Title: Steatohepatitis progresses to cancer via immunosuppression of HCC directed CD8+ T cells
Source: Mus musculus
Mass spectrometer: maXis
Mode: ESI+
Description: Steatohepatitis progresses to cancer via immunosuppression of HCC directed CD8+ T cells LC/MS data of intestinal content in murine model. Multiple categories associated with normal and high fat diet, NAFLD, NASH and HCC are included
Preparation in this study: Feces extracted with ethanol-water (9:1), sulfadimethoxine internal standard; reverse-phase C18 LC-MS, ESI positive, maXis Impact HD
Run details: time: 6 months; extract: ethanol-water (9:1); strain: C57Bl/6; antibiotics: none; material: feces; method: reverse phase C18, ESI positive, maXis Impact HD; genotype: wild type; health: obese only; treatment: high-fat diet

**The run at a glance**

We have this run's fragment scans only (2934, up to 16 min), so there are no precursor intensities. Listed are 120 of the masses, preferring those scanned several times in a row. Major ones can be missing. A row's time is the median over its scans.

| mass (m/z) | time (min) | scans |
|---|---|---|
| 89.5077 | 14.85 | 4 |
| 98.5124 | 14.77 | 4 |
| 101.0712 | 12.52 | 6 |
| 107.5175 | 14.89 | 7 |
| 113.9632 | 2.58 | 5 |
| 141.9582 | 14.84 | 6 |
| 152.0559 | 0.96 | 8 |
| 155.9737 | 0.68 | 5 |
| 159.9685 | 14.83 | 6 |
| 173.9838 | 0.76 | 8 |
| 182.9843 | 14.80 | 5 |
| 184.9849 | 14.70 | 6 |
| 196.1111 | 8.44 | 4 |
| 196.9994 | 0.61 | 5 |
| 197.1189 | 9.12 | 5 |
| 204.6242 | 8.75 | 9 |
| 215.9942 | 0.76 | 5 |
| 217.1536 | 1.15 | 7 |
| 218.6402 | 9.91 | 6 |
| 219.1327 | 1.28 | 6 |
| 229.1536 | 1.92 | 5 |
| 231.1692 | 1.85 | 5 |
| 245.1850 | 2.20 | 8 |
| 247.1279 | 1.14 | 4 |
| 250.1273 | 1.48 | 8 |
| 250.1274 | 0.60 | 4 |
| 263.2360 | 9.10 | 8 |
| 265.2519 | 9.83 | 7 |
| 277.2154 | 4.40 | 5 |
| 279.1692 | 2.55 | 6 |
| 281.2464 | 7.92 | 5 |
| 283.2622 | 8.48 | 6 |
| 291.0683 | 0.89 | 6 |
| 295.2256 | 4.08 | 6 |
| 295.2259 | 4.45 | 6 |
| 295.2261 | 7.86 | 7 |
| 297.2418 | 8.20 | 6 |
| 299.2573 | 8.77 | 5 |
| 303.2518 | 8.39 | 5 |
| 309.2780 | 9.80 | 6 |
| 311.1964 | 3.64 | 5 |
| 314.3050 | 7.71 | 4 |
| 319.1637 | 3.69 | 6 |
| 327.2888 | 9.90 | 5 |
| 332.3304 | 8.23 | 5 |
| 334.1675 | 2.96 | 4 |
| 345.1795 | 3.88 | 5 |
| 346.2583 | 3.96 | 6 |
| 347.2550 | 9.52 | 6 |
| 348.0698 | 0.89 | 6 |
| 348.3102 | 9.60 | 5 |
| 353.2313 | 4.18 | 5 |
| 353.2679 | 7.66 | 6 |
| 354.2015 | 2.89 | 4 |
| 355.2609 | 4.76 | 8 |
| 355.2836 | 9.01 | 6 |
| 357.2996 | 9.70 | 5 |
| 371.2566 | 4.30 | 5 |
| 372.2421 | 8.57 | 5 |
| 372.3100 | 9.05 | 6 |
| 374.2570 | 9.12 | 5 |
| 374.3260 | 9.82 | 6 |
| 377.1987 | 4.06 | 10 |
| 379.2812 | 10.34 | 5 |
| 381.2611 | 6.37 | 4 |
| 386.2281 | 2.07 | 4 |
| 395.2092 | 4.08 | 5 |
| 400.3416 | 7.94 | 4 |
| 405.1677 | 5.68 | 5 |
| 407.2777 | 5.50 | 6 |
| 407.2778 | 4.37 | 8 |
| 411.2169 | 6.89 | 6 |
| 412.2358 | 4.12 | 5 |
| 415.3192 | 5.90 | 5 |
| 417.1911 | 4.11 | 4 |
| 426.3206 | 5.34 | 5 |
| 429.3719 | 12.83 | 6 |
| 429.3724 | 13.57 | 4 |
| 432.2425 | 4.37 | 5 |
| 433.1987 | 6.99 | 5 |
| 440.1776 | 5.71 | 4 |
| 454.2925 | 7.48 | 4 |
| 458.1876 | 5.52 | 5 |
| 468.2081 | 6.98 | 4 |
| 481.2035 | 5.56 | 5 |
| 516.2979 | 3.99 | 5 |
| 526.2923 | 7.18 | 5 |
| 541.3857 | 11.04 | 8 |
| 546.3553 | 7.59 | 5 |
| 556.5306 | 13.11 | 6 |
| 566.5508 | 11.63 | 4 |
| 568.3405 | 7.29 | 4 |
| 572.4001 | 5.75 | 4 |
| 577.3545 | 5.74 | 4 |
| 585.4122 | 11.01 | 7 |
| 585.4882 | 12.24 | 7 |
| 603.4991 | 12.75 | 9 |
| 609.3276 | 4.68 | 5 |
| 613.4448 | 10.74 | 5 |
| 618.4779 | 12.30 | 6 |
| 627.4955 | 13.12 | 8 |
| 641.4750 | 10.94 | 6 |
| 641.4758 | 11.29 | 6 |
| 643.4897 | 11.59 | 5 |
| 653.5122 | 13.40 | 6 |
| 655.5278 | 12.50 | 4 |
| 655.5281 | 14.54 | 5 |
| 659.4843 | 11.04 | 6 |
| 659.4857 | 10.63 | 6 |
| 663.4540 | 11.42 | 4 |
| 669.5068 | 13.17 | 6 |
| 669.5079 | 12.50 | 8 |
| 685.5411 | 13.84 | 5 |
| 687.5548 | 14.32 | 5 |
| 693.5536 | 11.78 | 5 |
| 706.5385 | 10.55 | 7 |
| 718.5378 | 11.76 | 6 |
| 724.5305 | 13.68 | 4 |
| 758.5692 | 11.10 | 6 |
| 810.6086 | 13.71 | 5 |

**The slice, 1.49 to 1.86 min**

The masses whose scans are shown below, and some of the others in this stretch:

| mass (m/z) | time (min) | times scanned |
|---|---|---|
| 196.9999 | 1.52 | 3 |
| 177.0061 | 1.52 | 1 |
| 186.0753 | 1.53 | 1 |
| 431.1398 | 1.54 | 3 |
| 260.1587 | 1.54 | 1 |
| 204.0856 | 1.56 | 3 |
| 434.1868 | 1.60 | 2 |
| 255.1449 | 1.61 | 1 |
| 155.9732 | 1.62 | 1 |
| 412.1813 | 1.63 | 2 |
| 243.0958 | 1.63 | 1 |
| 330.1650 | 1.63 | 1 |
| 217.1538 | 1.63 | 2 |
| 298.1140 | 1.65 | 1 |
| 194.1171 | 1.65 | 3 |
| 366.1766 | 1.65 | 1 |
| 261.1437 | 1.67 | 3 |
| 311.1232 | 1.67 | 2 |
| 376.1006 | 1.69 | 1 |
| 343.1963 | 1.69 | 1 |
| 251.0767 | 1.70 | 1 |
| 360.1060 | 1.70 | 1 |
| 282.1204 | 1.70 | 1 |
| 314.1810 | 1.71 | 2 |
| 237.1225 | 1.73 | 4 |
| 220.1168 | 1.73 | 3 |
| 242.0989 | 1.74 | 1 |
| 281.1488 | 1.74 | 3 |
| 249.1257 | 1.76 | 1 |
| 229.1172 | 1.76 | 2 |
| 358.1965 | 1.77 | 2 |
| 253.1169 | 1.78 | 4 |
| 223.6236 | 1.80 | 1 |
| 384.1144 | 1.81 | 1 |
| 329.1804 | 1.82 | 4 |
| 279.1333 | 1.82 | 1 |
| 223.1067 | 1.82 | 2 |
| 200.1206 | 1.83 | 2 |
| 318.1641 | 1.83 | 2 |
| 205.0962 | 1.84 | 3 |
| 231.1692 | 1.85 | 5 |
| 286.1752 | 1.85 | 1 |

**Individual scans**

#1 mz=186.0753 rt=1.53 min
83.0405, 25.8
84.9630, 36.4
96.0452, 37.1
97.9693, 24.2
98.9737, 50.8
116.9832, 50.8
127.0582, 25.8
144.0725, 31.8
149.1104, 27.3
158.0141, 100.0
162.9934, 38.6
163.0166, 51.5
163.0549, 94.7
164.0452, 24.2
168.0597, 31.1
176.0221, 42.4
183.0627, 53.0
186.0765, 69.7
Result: Tentative composition C8H12NO4+. A better scan would help confirm this. Some main peaks are unassigned, so the spectrum may be mixed.

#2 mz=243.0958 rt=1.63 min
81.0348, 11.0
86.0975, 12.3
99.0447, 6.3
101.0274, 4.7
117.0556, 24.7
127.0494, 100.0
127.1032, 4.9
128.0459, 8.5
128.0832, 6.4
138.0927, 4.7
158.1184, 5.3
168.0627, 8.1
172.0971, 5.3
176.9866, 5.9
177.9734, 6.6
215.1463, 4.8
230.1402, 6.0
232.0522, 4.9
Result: Tentative composition C10H15N2O5+.
Fragment ions:
  99.0447 C5H7O2+ (loss of C5H8N2O3)
  127.0494 C5H7N2O2+ (loss of C5H8O3)
  172.0971 C8H14NO3+ (loss of C2HNO2)

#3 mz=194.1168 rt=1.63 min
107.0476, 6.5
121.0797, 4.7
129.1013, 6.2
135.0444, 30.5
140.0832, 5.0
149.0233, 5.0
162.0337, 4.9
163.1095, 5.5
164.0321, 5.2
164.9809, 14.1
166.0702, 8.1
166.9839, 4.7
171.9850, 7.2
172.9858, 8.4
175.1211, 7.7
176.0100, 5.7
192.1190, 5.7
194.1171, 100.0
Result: Tentative composition C11H16NO2+.

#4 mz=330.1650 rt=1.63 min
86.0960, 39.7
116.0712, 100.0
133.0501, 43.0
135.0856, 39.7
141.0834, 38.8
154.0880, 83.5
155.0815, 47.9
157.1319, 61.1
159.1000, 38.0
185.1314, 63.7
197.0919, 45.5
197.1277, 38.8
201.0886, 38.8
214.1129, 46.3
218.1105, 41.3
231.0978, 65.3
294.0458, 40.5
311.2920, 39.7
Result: Tentative composition C14H24N3O6+. A better scan would help confirm this.

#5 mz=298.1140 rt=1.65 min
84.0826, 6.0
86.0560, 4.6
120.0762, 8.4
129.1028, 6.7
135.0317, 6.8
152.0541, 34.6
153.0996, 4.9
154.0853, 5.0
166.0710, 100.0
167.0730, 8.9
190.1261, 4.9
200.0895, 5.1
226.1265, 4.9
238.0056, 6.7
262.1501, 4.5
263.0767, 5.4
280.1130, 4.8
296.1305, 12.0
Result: Tentative composition C11H16N5O5+. Class: Purine nucleosides.
Fragment ions:
  120.0762 C3H10N3O2+ (loss of C8H6N2O3)
  129.1028 C6H13N2O+ (loss of C5H3N3O4)
  152.0541 C4H10NO5+ (loss of C7H6N4)
  154.0853 C8H12NO2+ (loss of C3H4N4O3)
  263.0767 C11H11N4O4+ (loss of H2O + NH3)

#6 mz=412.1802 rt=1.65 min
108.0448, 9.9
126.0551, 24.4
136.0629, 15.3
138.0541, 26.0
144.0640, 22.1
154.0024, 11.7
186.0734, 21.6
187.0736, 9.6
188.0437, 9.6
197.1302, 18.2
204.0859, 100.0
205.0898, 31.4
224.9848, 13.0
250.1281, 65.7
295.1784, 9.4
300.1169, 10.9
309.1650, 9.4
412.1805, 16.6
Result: C16H30NO11+; most likely C16H29NO11 as [M+H]+. No structure assigned. Class: Organooxygen compounds.
Chance of each structure for C16H29NO11 [M+H]+:
  CCOC1OC(CO)C(O)C(OC2OC(CO)C(O)C(O)C2NC(C)=O)C1O: 19%
  COC1OC(CO)C(O)C(OC)C1OC1OC(CO)C(O)C(O)C1NC(C)=O: 7%
  COOC1OC(OC2C(O)C(CO)OC(OC)C2NC(C)=O)C(O)C(O)C1C: 6%
  none of these: 68%
Fragment ions:
  108.0448 C6H6NO+
  126.0551 C6H8NO2+
  138.0541 C7H8NO2+
  204.0859 C8H14NO5+
  250.1281 C10H20NO6+ (loss of C6H10O5)
  412.1805 C16H30NO11+ (precursor)

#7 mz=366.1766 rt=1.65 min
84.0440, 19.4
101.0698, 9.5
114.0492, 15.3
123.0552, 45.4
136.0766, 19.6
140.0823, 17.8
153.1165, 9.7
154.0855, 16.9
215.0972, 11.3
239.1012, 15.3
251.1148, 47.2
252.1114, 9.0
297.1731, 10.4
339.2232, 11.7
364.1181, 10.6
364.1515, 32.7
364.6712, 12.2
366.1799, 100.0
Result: By mass alone: 123.0552 C6H7N2O+, 101.0698 C4H9N2O+, 84.0440 C4H6NO+. Commonly read as 84.0440 (glutamate or glutamine fragment), though other structures fit.

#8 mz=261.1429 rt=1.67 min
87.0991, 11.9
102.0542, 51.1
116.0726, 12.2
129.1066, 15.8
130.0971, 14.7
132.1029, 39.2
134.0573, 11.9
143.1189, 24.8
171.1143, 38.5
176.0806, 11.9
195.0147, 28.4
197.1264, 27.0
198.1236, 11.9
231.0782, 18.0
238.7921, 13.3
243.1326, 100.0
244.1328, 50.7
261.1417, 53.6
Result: Precursor loses H2O to 243.1326, CH2O2 + H2O to 197.1264. By mass alone: 130.0971 C5H12N3O+, 102.0542 C4H8NO2+.

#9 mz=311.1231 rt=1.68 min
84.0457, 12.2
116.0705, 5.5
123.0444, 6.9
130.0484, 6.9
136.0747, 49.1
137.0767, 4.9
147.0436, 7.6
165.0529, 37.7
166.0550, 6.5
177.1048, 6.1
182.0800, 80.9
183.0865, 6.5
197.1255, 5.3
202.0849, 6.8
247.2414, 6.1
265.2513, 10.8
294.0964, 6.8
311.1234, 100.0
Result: Likely Glutamyltyrosine, NC(CCC(=O)NC(Cc1ccc(O)cc1)C(=O)O)C(=O)O (C14H18N2O6, [M+H]+). Class: Carboxylic acids and derivatives.
Chance of each structure for C14H18N2O6 [M+H]+:
  Glutamyltyrosine, NC(CCC(=O)NC(Cc1ccc(O)cc1)C(=O)O)C(=O)O: 84%
  none of these: 16%
Fragment ions:
  116.0705 C5H10NO2+ (loss of C9H9NO4)
  123.0444 C7H7O2+ (loss of C7H12N2O4)
  136.0747 C8H10NO+ tyrosine immonium
  147.0436 C9H7O2+ (loss of C5H12N2O4)
  182.0800 C9H12NO3+ (loss of C5H7NO3)
  183.0865 C6H15O6+ (loss of C8H4N2)
  202.0849 C12H12NO2+ (loss of C2H7NO4)
  294.0964 C14H16NO6+ (loss of NH3)
  311.1234 C14H19N2O6+ (precursor)

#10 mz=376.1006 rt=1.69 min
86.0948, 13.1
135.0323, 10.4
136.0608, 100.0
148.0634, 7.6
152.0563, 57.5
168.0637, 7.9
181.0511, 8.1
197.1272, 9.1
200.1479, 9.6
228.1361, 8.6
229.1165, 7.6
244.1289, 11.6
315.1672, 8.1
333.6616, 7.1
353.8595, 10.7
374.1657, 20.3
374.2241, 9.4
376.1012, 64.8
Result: C12H19N5O7P+; most likely C12H18N5O7P as [M+H]+. No structure assigned. A better scan would help confirm this.
Chance of each structure for C12H18N5O7P [M+H]+:
  COC1C(O)C(CO)OC1(OP(C)(=O)O)n1cnc2c(N)ncnc21: 8%
  COP(=O)(COC1(n2cnc3c(N)ncnc32)OCC(O)C1O)OC: 6%
  CCOP(=O)(O)OC1C(CO)OC(n2cnc3c(N)ncnc32)C1O (in silico): 4%
  COP(=O)(O)COC1C(O)C(CO)OC1n1cnc2c(N)ncnc21: 3%
  CCOP(=O)(O)OCC1OC(n2cnc3c(N)ncnc32)C(O)C1O: 3%
  none of these: 76%
Fragment ions:
  152.0563 C5H6N5O+
  197.1272 C10H17N2O2+ (loss of C2H2N3O5P)
  244.1289 C10H18N3O4+ (loss of C2HN2O3P)
  376.1012 C12H19N5O7P+ (precursor)

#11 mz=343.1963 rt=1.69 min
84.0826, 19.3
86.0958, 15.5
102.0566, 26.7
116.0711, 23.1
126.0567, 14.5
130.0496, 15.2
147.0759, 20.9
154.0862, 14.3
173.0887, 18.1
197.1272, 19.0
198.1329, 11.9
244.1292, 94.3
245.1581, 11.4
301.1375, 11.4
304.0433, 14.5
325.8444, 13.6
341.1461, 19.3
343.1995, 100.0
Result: By mass alone: 154.0862 C8H12NO2+, 147.0759 C5H11N2O3+, 130.0496 C5H8NO3+, 116.0711 C5H10NO2+, 86.0958 C5H12N+. Commonly read as 86.0958 (leucine or isoleucine immonium), though other structures fit.

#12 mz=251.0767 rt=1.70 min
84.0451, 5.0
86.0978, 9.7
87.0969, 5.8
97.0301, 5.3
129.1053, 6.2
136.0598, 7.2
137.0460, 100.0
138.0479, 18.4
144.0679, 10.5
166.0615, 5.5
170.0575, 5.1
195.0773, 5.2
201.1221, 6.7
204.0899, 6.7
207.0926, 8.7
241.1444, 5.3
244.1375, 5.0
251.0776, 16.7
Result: Tentative composition C10H11N4O4+.
Fragment ions:
  84.0451 C4H6NO+ (loss of C6H5N3O3)
  137.0460 C5H5N4O+ (loss of C5H6O3)
  144.0679 C9H8N2+•
  166.0615 C7H8N3O2+ (loss of C3H3NO2)
  251.0776 C10H11N4O4+ (precursor)

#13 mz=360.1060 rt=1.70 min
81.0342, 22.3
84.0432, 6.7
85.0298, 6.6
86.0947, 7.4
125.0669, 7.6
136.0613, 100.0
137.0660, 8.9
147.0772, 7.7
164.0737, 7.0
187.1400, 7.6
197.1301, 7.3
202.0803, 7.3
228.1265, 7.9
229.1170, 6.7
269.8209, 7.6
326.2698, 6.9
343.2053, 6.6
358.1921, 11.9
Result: Tentatively CCOP(=O)(O)OCC1OC(n2cnc3c(N)ncnc32)CC1O or a related isomer (C12H18N5O6P, [M+H]+). A better scan would help confirm this.
Chance of each structure for C12H18N5O6P [M+H]+:
  CCOP(=O)(O)OCC1OC(n2cnc3c(N)ncnc32)CC1O: 36%
  none of these: 64%
Fragment ions:
  81.0342 C5H5O+
  136.0613 C5H6N5+

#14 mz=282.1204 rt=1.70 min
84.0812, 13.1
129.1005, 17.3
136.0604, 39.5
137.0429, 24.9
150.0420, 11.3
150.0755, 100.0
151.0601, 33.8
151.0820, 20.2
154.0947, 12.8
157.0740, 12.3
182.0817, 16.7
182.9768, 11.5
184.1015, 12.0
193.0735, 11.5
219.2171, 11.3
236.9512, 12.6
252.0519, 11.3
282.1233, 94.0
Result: By mass alone: 84.0812 C5H10N+.

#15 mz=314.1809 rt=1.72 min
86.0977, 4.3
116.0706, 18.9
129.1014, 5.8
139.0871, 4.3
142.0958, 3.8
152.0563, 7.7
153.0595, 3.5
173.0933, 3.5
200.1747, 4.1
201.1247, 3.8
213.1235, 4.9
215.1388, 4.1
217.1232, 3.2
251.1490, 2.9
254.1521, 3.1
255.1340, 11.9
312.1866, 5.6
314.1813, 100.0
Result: By mass alone: 139.0871 C7H11N2O+.

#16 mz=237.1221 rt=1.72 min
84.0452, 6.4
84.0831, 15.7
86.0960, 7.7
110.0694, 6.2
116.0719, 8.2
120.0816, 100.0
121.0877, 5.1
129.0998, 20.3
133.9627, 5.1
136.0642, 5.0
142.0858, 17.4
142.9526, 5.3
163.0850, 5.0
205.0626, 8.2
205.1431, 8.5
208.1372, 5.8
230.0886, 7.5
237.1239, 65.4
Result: Ion formula C12H17N2O3+; adduct and structure open. A better scan would help confirm this.

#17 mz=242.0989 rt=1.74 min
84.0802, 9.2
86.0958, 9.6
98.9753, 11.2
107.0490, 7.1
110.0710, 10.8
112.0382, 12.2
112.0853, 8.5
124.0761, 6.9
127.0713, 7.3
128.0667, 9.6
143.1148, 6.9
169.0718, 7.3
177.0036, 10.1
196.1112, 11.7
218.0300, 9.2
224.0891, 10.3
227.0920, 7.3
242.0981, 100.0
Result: Ion formula C9H17NNaO5+; adduct and structure open. This ion alone may not settle the call.

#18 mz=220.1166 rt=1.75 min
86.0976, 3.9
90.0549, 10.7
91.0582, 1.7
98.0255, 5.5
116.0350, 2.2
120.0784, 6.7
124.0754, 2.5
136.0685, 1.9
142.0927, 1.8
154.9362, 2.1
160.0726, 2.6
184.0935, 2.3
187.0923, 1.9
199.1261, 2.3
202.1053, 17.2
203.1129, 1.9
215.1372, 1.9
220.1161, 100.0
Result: Tentative composition C9H18NO5+.

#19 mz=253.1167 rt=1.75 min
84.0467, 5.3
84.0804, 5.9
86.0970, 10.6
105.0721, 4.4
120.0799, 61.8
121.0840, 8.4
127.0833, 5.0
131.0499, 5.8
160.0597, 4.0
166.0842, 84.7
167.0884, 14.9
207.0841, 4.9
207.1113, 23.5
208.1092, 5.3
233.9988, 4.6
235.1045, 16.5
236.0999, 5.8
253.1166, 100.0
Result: Ion formula C12H17N2O4+; adduct and structure open. A better scan would help confirm this.

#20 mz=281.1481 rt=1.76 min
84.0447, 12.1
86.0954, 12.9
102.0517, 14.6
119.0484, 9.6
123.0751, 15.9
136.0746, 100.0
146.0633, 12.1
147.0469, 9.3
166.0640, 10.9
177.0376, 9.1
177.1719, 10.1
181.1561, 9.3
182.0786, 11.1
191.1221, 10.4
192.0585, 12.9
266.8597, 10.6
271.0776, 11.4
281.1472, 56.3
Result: C14H21N2O4+; most likely C14H20N2O4 as [M+H]+. No structure assigned. Class: Carboxylic acids and derivatives.
Fragment ions:
  84.0447 C4H6NO+ (loss of C10H15NO3)
  86.0954 C5H12N+ (loss of C9H9NO4)
  119.0484 C8H7O+ (loss of C6H14N2O3)
  136.0746 C8H10NO+ (loss of C6H11NO3)
  166.0640 C12H8N+
  281.1472 C14H21N2O4+ (precursor)

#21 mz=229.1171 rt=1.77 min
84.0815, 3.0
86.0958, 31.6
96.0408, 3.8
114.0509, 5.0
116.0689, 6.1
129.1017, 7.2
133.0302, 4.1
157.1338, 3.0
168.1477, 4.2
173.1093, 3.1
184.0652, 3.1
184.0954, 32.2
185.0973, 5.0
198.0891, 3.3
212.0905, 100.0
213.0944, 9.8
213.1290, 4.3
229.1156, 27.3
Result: C10H17N2O4+; most likely C10H16N2O4 as [M+H]+. No structure assigned. Class: Carboxylic acids and derivatives.
Chance of each structure for C10H16N2O4 [M+H]+:
  NC(=O)CCCC(=O)N1CCCC1C(=O)O (in silico): 22%
  CC(CC(N)=O)C(=O)N1CCCC1C(=O)O: 5%
  none of these: 73%
Fragment ions:
  86.0958 C5H12N+ (loss of C5H5NO4)
  129.1017 C6H13N2O+ (loss of C4H4O3)
  184.0954 C9H14NO3+ (loss of CH3NO)
  212.0905 C10H14NO4+ (loss of NH3)
  229.1156 C10H17N2O4+ (precursor)

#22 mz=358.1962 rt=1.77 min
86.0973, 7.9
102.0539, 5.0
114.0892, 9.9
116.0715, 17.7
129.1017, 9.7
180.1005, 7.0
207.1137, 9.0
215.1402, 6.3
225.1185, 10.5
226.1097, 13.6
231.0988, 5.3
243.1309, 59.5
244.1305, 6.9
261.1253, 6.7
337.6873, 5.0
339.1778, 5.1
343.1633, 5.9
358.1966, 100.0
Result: Ion formula C16H28N3O6+; adduct and structure open. A better scan would help confirm this.

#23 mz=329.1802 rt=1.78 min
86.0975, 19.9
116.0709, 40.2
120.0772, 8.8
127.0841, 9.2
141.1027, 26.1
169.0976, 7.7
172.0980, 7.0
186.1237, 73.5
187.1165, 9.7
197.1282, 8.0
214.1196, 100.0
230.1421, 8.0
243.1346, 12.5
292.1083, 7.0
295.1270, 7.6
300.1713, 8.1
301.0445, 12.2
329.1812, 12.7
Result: C14H25N4O5+; most likely C14H24N4O5 as [M+H]+. No structure assigned.
Chance of each structure for C14H24N4O5 [M+H]+:
  Asn-Val-Pro, CC(C)C(NC(=O)C(N)CC(N)=O)C(=O)N1CCCC1C(=O)O: 43%
  none of these: 57%
Fragment ions:
  116.0709 C5H10NO2+
  120.0772 C3H10N3O2+
  141.1027 C7H13N2O+ (loss of C7H12N2O4)
  169.0976 C8H13N2O2+ (loss of C6H12N2O3)
  186.1237 C8H16N3O2+ (loss of C6H9NO3)
  197.1282 C10H17N2O2+ (loss of C4H8N2O3)
  243.1346 C11H19N2O4+ (loss of C3H6N2O)
  329.1812 C14H25N4O5+ (precursor)

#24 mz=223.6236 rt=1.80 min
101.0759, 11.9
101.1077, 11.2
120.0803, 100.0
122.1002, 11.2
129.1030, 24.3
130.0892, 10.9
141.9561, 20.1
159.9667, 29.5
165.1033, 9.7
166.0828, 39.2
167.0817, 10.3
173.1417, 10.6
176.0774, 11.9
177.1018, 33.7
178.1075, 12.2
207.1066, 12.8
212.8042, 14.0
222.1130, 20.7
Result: No confident match or formula.

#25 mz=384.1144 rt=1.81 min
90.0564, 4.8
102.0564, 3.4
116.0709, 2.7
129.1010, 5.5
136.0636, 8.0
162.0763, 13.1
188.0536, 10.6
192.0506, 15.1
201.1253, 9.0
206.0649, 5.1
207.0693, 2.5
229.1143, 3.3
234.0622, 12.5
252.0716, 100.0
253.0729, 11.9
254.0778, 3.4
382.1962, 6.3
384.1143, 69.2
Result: [M+H]+ of C14H17N5O8. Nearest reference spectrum S-N6-succinyladenosine, O=C(O)CC(Nc1ncnc2c1ncn2C1OC(CO)C(O)C1O)C(=O)O; the fit is partial, so an isomer is as likely. Compound class: Nucleosides, nucleotides, and analogues > Purine nucleosides.
Fragment ions:
  188.0536 C5H8N4O4+•
  206.0649 C7H12NO6+ (loss of C7H6N4O2)
  234.0622 C9H8N5O3+ (loss of C5H10O5)
  252.0716 C9H10N5O4+ (loss of C5H8O4)
  384.1143 C14H18N5O8+ (precursor)

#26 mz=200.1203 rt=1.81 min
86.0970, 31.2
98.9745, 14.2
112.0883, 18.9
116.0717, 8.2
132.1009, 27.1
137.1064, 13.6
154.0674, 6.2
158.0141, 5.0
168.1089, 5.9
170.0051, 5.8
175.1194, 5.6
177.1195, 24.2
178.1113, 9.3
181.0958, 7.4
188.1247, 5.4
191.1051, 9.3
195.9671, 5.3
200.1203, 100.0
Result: By mass alone: 137.1064 C8H13N2+, 86.0970 C5H12N+. Commonly read as 86.0970 (leucine or isoleucine immonium), though other structures fit.

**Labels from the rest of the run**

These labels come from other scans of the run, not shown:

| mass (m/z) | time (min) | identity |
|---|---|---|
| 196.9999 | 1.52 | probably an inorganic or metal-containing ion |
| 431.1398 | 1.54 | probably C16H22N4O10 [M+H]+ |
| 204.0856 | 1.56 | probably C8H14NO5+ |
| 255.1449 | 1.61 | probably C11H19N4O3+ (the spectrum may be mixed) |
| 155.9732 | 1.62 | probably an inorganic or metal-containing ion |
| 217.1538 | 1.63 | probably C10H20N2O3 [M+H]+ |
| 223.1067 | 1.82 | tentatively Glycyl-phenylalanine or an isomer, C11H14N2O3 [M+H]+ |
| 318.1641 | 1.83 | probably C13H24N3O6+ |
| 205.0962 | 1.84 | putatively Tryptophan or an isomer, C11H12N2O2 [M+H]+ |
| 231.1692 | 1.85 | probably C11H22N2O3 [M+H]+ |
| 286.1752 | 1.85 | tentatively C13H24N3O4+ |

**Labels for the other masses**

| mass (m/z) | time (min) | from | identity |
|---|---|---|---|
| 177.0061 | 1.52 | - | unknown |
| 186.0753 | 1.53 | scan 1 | tentatively C8H12NO4+ (the spectrum may be mixed) |
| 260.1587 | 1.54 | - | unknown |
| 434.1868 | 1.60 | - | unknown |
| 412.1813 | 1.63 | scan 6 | probably C16H29NO11 [M+H]+ |
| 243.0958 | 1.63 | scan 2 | tentatively C10H15N2O5+ |
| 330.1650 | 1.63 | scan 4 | tentatively C14H24N3O6+ |
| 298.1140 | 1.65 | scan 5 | tentatively C11H16N5O5+ |
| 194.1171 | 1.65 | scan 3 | tentatively C11H16NO2+ |
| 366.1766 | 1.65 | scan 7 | unknown |
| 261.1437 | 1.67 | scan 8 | unknown |
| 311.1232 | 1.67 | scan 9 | likely Glutamyltyrosine, C14H18N2O6 [M+H]+ |
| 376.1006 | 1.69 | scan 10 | probably C12H18N5O7P [M+H]+ |
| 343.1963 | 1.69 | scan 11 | unknown |
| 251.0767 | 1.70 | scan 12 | tentatively C10H11N4O4+ |
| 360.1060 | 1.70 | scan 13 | tentatively CCOP(=O)(O)OCC1OC(n2cnc3c(N)ncnc32)CC1O or an isomer, C12H18N5O6P [M+H]+ |
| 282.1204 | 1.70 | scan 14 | unknown |
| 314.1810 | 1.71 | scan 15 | unknown |
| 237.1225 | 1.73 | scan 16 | probably C12H17N2O3+ |
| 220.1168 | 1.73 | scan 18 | tentatively C9H18NO5+ |
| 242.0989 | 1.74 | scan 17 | probably C9H17NNaO5+ |
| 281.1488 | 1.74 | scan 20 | probably C14H20N2O4 [M+H]+ |
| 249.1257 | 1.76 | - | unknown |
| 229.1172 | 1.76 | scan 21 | probably C10H16N2O4 [M+H]+ |
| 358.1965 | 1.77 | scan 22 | probably C16H28N3O6+ |
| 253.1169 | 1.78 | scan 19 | probably C12H17N2O4+ |
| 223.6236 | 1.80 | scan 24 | unknown |
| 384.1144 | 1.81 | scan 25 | tentatively S-N6-succinyladenosine or an isomer, C14H17N5O8 [M+H]+ |
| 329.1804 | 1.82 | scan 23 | probably C14H24N4O5 [M+H]+ |
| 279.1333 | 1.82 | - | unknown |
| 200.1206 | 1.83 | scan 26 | unknown |